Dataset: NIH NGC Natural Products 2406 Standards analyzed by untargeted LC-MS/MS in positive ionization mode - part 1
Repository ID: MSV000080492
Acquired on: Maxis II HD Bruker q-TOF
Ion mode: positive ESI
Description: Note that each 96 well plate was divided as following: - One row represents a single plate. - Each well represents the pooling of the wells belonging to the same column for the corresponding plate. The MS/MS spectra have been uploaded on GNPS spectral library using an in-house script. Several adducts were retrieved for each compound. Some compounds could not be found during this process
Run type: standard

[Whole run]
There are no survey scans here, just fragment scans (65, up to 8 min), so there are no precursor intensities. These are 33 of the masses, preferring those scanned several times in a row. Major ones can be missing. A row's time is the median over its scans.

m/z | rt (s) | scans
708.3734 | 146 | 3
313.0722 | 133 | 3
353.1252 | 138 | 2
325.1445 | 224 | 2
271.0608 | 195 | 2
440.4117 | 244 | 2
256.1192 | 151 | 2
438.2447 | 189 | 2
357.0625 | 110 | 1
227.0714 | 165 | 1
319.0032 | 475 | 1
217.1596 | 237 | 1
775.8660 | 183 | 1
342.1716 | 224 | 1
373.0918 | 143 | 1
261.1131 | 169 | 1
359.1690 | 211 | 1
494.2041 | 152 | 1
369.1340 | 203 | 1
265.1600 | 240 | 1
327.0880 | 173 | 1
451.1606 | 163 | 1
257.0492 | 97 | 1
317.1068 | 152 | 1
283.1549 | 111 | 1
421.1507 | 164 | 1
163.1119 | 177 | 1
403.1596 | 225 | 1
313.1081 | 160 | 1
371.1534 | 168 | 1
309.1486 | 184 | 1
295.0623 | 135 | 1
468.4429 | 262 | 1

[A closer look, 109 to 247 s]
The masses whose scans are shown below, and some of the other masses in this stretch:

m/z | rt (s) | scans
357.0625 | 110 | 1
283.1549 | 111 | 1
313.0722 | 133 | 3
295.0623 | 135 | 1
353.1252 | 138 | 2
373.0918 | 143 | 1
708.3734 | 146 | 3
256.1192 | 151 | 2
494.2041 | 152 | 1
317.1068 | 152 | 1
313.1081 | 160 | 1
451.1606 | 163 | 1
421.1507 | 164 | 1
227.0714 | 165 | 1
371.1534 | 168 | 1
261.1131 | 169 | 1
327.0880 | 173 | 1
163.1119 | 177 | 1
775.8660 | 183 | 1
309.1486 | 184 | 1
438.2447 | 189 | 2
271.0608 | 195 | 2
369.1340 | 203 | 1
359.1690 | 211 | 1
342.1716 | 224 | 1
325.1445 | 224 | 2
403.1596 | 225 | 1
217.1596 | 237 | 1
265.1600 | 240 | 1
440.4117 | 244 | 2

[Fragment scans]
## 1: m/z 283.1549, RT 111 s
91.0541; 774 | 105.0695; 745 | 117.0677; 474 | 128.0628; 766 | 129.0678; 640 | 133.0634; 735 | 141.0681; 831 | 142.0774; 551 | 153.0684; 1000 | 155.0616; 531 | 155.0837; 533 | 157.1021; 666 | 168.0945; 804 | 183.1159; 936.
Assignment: The ion is C15H23O5+.
Peaks: 91.0541 = C7H7+ loss of C8H16O5 | 105.0695 = C8H9+ loss of C7H14O5 | 133.0634 = C9H9O+ loss of C6H14O4 | 141.0681 = C11H9+ | 153.0684 = C12H9+ | 155.0837 = C12H11+ | 157.1021 = C12H13+ | 183.1159 = C14H15+

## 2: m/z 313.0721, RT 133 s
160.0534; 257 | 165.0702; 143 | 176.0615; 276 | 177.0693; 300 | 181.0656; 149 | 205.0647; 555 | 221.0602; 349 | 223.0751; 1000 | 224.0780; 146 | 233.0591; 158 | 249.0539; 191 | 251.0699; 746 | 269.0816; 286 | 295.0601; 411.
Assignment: Likely formula C17H12O6 ([M+H]+, ion C17H13O6+). Likely class: Naphthalenes.
Peaks: 165.0702 = C13H9+ loss of C4H4O6 | 177.0693 = C14H9+ loss of C3H4O6 | 181.0656 = C13H9O+ loss of C4H4O5 | 205.0647 = C15H9O+ loss of C2H4O5 | 221.0602 = C15H9O2+ loss of C2H4O4 | 223.0751 = C15H11O2+ loss of C2H2O4 | 233.0591 = C16H9O2+ loss of CH4O4 | 249.0539 = C16H9O3+ loss of CH2O2 + H2O | 251.0699 = C16H11O3+ loss of CH2O3 | 269.0816 = C16H13O4+ loss of CO2 | 295.0601 = C17H11O5+ loss of H2O

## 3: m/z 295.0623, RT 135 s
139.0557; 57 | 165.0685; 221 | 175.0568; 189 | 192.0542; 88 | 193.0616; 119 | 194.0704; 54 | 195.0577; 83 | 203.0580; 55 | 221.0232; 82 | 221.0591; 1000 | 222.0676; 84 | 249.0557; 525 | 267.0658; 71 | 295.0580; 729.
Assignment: Elutes with scan 2, and together they fit one molecule, C17H12O6, as [M+H]+ there and [M+H-H2O]+ here. [M+H-H2O]+ of C17H12O6; a weak lead is O=C(O)c1cc(-c2ccc(O)c(O)c2)c2cc(O)c(O)cc2c1 or something close to it.
Chance of each structure for C17H12O6 [M+H-H2O]+: O=C(O)c1cc(-c2ccc(O)c(O)c2)c2cc(O)c(O)cc2c1, p=49% | O=CC1Cc2c(c3cc(O)c(O)cc3c3cc(O)c(O)cc23)O1, p=7% | O=Cc1cc(-c2ccc(O)c(O)c2)c2cc(O)c(O)cc2c1O, p=6% | other, p=38%
Peaks: 139.0557 = C11H7+ loss of C6H4O5 | 165.0685 = C13H9+ loss of C4H2O5 | 221.0591 = C15H9O2+ loss of C2H2O3 | 249.0557 = C16H9O3+ loss of CH2O2 | 267.0658 = C16H11O4+ loss of CO | 295.0580 = C17H11O5+ precursor

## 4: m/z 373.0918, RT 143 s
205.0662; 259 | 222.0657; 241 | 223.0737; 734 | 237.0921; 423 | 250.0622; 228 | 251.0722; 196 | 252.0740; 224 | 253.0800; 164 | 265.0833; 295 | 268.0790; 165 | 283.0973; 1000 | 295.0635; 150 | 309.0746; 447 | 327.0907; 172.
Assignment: Likely formula C19H16O8 ([M+H]+, ion C19H17O8+).
Chance of each structure for C19H16O8 [M+H]+: COc1cc(C=C2C(=O)OC(c3ccc(O)c(O)c3)C2C(=O)O)ccc1O, p=6% | COc1ccc(C=C2C(=O)OC(C(=O)O)C2c2ccc(O)c(O)c2)cc1O, p=6% | other, p=88%
Peaks: 205.0662 = C15H9O+ loss of C4H8O7 | 223.0737 = C15H11O2+ loss of C4H6O6 | 237.0921 = C16H13O2+ loss of C3H4O6 | 251.0722 = C16H11O3+ loss of C3H6O5 | 265.0833 = C17H13O3+ loss of C2H4O5 | 283.0973 = C17H15O4+ loss of C2H2O4 | 295.0635 = C17H11O5+ loss of C2H6O3 | 309.0746 = C18H13O5+ loss of CH2O2 + H2O

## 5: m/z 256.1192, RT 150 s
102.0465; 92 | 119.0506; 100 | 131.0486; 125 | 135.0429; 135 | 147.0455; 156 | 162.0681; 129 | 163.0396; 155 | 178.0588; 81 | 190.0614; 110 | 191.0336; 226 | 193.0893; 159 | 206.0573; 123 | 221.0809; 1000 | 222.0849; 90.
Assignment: The ion is C12H18NO5+.
Peaks: 119.0506 = C8H7O+ loss of C4H11NO4 | 131.0486 = C9H7O+ | 135.0429 = C8H7O2+ loss of C4H11NO3 | 147.0455 = C9H7O2+ | 163.0396 = C9H7O3+ | 221.0809 = C12H13O4+ loss of H2O + NH3

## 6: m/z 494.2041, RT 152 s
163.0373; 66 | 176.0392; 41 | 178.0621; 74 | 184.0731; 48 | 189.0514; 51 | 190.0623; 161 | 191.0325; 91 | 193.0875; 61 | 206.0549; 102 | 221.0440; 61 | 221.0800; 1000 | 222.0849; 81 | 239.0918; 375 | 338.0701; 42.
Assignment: [2M+NH4]+ of C12H14O5; a weak lead is 3,4,5-Trimethoxycinnamic acid, COc1cc(C=CC(=O)O)cc(OC)c1OC or something close to it. Another ion of the same compound would help confirm this.
Peaks: 163.0373 = C9H7O3+ | 191.0325 = C10H7O4+ | 193.0875 = C11H13O3+ | 221.0440 = C11H9O5+ | 221.0800 = C12H13O4+ | 239.0918 = C12H15O5+

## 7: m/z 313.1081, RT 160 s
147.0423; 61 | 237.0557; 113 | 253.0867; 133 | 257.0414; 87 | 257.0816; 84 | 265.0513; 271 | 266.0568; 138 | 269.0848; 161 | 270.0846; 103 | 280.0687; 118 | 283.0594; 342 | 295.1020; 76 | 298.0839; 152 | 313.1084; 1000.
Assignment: The ion is C18H17O5+.
Chance of each structure for C18H16O5 [M+H]+: COc1ccc(C=C2OC(=O)c3c(OC)cccc32)cc1OC, p=8% | COc1cccc(OC)c1C=C1OC(=O)c2cccc(OC)c21, p=5% | 2-[(3,4,5-trimethoxyphenyl)methylidene]-1-benzofuran-3-one, COc1cc(C=C2Oc3ccccc3C2=O)cc(OC)c1OC, p=3% | other, p=84%
Peaks: 147.0423 = C9H7O2+ loss of C9H10O3 | 237.0557 = C15H9O3+ loss of C3H8O2 | 253.0867 = C16H13O3+ loss of C2H4O2 | 257.0816 = C15H13O4+ loss of C3H4O | 265.0513 = C16H9O4+ | 283.0594 = C16H11O5+ loss of C2H6 | 313.1084 = C18H17O5+ precursor

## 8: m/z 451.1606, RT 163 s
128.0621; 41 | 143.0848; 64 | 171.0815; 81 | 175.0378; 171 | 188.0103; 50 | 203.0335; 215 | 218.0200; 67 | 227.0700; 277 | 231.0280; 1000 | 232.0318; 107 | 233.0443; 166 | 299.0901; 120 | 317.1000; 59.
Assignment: [M+H]+ of C23H22N4O6; best candidate, uncertain: CC1(C)C(=O)N2c3ccccc3C(O)(CC(C(=O)O)n3cnc4ccccc4c3=O)C2N1O. A better scan would help confirm this.
Chance of each structure for C23H22N4O6 [M+H]+: CC1(C)C(=O)N2c3ccccc3C(O)(CC(C(=O)O)n3cnc4ccccc4c3=O)C2N1O, p=69% | other, p=31%
Peaks: 143.0848 = C11H11+ | 171.0815 = C12H11O+ | 175.0378 = C10H7O3+ | 227.0700 = C14H11O3+

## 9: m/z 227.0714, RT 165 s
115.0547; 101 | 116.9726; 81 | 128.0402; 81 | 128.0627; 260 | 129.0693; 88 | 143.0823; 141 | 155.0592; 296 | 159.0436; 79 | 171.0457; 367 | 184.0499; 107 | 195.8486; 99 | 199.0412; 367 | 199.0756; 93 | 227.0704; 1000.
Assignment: Likely formula C14H10O3 ([M+H]+, ion C14H11O3+).
Peaks: 115.0547 = C9H7+ loss of C5H4O3 | 129.0693 = C10H9+ loss of C4H2O3 | 159.0436 = C10H7O2+ loss of C4H4O | 171.0457 = C11H7O2+ loss of C3H4O | 199.0412 = C12H7O3+ loss of C2H4 | 199.0756 = C13H11O2+ loss of CO | 227.0704 = C14H11O3+ precursor

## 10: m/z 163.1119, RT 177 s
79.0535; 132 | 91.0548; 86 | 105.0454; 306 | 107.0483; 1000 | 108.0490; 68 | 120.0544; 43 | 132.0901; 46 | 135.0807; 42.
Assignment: The ion is C11H15O+.
Peaks: 79.0535 = C6H7+ loss of C5H8O | 91.0548 = C7H7+ loss of C4H8O | 107.0483 = C7H7O+ loss of C4H8 | 135.0807 = C9H11O+ loss of C2H4

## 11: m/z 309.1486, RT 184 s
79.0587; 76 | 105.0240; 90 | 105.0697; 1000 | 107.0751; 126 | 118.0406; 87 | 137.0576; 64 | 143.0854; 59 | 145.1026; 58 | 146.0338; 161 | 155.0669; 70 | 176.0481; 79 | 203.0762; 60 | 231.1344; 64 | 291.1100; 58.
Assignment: Best ion formula, uncertain: C20H21O3+. Another ion of the same compound would help confirm this.
Peaks: 105.0697 = C8H9+ | 143.0854 = C11H11+ loss of C9H10O3 | 145.1026 = C11H13+ loss of C9H8O3

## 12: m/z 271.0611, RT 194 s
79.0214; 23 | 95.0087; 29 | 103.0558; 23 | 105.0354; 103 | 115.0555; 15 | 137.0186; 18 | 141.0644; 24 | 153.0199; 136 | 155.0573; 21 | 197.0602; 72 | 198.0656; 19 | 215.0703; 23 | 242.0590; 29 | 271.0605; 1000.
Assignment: The ion is C15H11O5+.
Peaks: 103.0558 = C8H7+ loss of C7H4O5 | 105.0354 = C7H5O+ loss of C8H6O4 | 115.0555 = C9H7+ loss of C6H4O5 | 153.0199 = C7H5O4+ loss of C8H6O | 197.0602 = C13H9O2+ loss of C2H2O3 | 215.0703 = C13H11O3+ loss of C2O2 | 271.0605 = C15H11O5+ precursor

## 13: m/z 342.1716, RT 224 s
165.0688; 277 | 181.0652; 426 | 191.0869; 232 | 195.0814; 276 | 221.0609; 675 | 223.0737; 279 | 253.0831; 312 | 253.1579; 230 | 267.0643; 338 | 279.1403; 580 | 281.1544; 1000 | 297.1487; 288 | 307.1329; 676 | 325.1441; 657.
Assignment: Best ion formula, uncertain: C20H24NO4+.
Peaks: 165.0688 = C13H9+ loss of C7H15NO4 | 181.0652 = C13H9O+ loss of C7H15NO3 | 191.0869 = C15H11+ loss of C5H13NO4 | 195.0814 = C14H11O+ loss of C6H13NO3 | 223.0737 = C15H11O2+ loss of C5H13NO2 | 253.0831 = C16H13O3+ loss of C4H11NO | 253.1579 = C18H21O+ loss of C2H3NO3 | 279.1403 = C19H19O2+ loss of CH5NO2 | 281.1544 = C19H21O2+ loss of CH3NO2 | 297.1487 = C19H21O3+ loss of CH3NO | 307.1329 = C20H19O3+ loss of H2O + NH3 | 325.1441 = C20H21O4+ loss of NH3

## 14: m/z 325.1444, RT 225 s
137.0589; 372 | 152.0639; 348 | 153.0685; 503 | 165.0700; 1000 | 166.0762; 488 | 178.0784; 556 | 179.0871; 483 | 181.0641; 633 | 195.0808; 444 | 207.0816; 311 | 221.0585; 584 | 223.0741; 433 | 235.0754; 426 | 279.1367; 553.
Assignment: Best ion formula, uncertain: C20H21O4+.
Peaks: 137.0589 = C8H9O2+ loss of C12H12O2 | 153.0685 = C12H9+ loss of C8H12O4 | 165.0700 = C13H9+ loss of C7H12O4 | 179.0871 = C14H11+ loss of C6H10O4 | 181.0641 = C13H9O+ loss of C7H12O3 | 195.0808 = C14H11O+ loss of C6H10O3 | 207.0816 = C15H11O+ loss of C5H10O3 | 221.0585 = C15H9O2+ loss of C5H12O2 | 223.0741 = C15H11O2+ loss of C5H10O2 | 235.0754 = C16H11O2+ loss of C4H10O2 | 279.1367 = C19H19O2+ loss of CH2O2

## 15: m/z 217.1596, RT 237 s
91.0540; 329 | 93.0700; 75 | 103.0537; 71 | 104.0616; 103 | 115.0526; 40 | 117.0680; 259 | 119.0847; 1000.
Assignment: [M+H]+ of C15H20O, probably ar-Turmerone, CC(C)=CC(=O)CC(C)c1ccc(C)cc1.
Chance of each structure for C15H20O [M+H]+: ar-Turmerone, CC(C)=CC(=O)CC(C)c1ccc(C)cc1, p=78% | other, p=22%
Peaks: 91.0540 = C7H7+ benzyl/tropylium | 93.0700 = C7H9+ loss of C8H12O | 103.0537 = C8H7+ loss of C7H14O | 115.0526 = C9H7+ loss of C6H14O | 117.0680 = C9H9+ loss of C6H12O | 119.0847 = C9H11+ loss of C6H10O

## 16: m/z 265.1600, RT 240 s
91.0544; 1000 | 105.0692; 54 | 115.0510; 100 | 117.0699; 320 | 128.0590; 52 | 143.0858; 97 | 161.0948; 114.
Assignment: The ion is C19H21O+.
Chance of each structure: DAH-3-Keto-4-en, O=C(C=CCCc1ccccc1)CCc1ccccc1 as [M+H]+, p=16% | 5-hydroxy-1,7-diphenylheptan-3-one, O=C(CCc1ccccc1)CC(O)CCc1ccccc1 as [M+H-H2O]+, p=3% | other, p=81%
Peaks: 91.0544 = C7H7+ loss of C12H14O | 105.0692 = C8H9+ loss of C11H12O | 117.0699 = C9H9+ loss of C10H12O | 143.0858 = C11H11+ loss of C8H10O | 161.0948 = C11H13O+ loss of C8H8

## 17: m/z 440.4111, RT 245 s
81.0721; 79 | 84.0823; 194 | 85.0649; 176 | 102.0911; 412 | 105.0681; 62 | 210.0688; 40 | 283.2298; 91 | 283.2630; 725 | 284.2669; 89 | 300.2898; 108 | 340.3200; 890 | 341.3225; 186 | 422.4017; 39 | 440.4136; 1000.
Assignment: Likely formula C27H53NO3 ([M+H]+, ion C27H54NO3+).
Chance of each structure for C27H53NO3 [M+H]+: CCCCCCCCCCCCCCCC(=O)OCCN1C(C)(C)CC(O)CC1(C)C (in silico), p=20% | other, p=80%
Peaks: 84.0823 = C5H10N+ | 85.0649 = C5H9O+ | 102.0911 = C5H12NO+ | 105.0681 = C8H9+ | 283.2298 = C17H31O3+ loss of C10H23N | 283.2630 = C18H35O2+ loss of C9H19NO | 300.2898 = C18H38NO2+ loss of C9H16O | 340.3200 = C21H42NO2+ loss of C6H12O | 422.4017 = C27H52NO2+ loss of H2O | 440.4136 = C27H54NO3+ precursor

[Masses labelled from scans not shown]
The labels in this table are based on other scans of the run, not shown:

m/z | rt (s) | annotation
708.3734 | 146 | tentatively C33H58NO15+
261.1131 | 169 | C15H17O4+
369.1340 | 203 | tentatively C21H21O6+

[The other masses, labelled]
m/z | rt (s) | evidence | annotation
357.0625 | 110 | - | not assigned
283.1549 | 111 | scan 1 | C15H23O5+
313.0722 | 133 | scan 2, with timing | probably [M+H]+ of the molecule that gives 295.0623 (tentatively O=C(O)c1cc(-c2ccc(O)c(O)c2)c2cc(O)c(O)cc2c1 or an isomer)
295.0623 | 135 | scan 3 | tentatively O=C(O)c1cc(-c2ccc(O)c(O)c2)c2cc(O)c(O)cc2c1 or an isomer, C17H12O6 [M+H-H2O]+
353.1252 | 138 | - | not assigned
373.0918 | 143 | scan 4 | probably C19H16O8 [M+H]+
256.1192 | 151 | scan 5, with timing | probably [M+NH4]+ of the molecule that gives 494.2041 (tentatively 3,4,5-Trimethoxycinnamic acid or an isomer)
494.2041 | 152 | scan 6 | tentatively 3,4,5-Trimethoxycinnamic acid or an isomer, C12H14O5 [2M+NH4]+
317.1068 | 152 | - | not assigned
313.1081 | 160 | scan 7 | C18H17O5+
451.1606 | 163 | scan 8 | tentatively CC1(C)C(=O)N2c3ccccc3C(O)(CC(C(=O)O)n3cnc4ccccc4c3=O)C2N1O, C23H22N4O6 [M+H]+
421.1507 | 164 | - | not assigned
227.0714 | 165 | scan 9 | probably C14H10O3 [M+H]+
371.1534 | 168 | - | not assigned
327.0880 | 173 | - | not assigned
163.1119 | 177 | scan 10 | C11H15O+
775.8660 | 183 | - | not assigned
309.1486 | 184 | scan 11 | tentatively C20H21O3+
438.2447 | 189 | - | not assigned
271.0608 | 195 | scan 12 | C15H11O5+
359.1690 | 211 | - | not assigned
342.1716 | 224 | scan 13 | tentatively C20H24NO4+
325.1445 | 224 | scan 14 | tentatively C20H21O4+
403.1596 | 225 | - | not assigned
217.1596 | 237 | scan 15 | likely ar-Turmerone, C15H20O [M+H]+
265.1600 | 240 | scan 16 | C19H21O+
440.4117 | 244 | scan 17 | probably C27H53NO3 [M+H]+

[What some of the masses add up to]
- At 135 s, 2 masses probably come from one molecule, tentatively O=C(O)c1cc(-c2ccc(O)c(O)c2)c2cc(O)c(O)cc2c1 or an isomer (C17H12O6): 295.0623 [M+H-H2O]+ and 313.0722 [M+H]+.
- At 152 s, 2 masses probably come from one molecule, tentatively 3,4,5-Trimethoxycinnamic acid or an isomer (C12H14O5): 494.2041 [2M+NH4]+ and 256.1192 [M+NH4]+.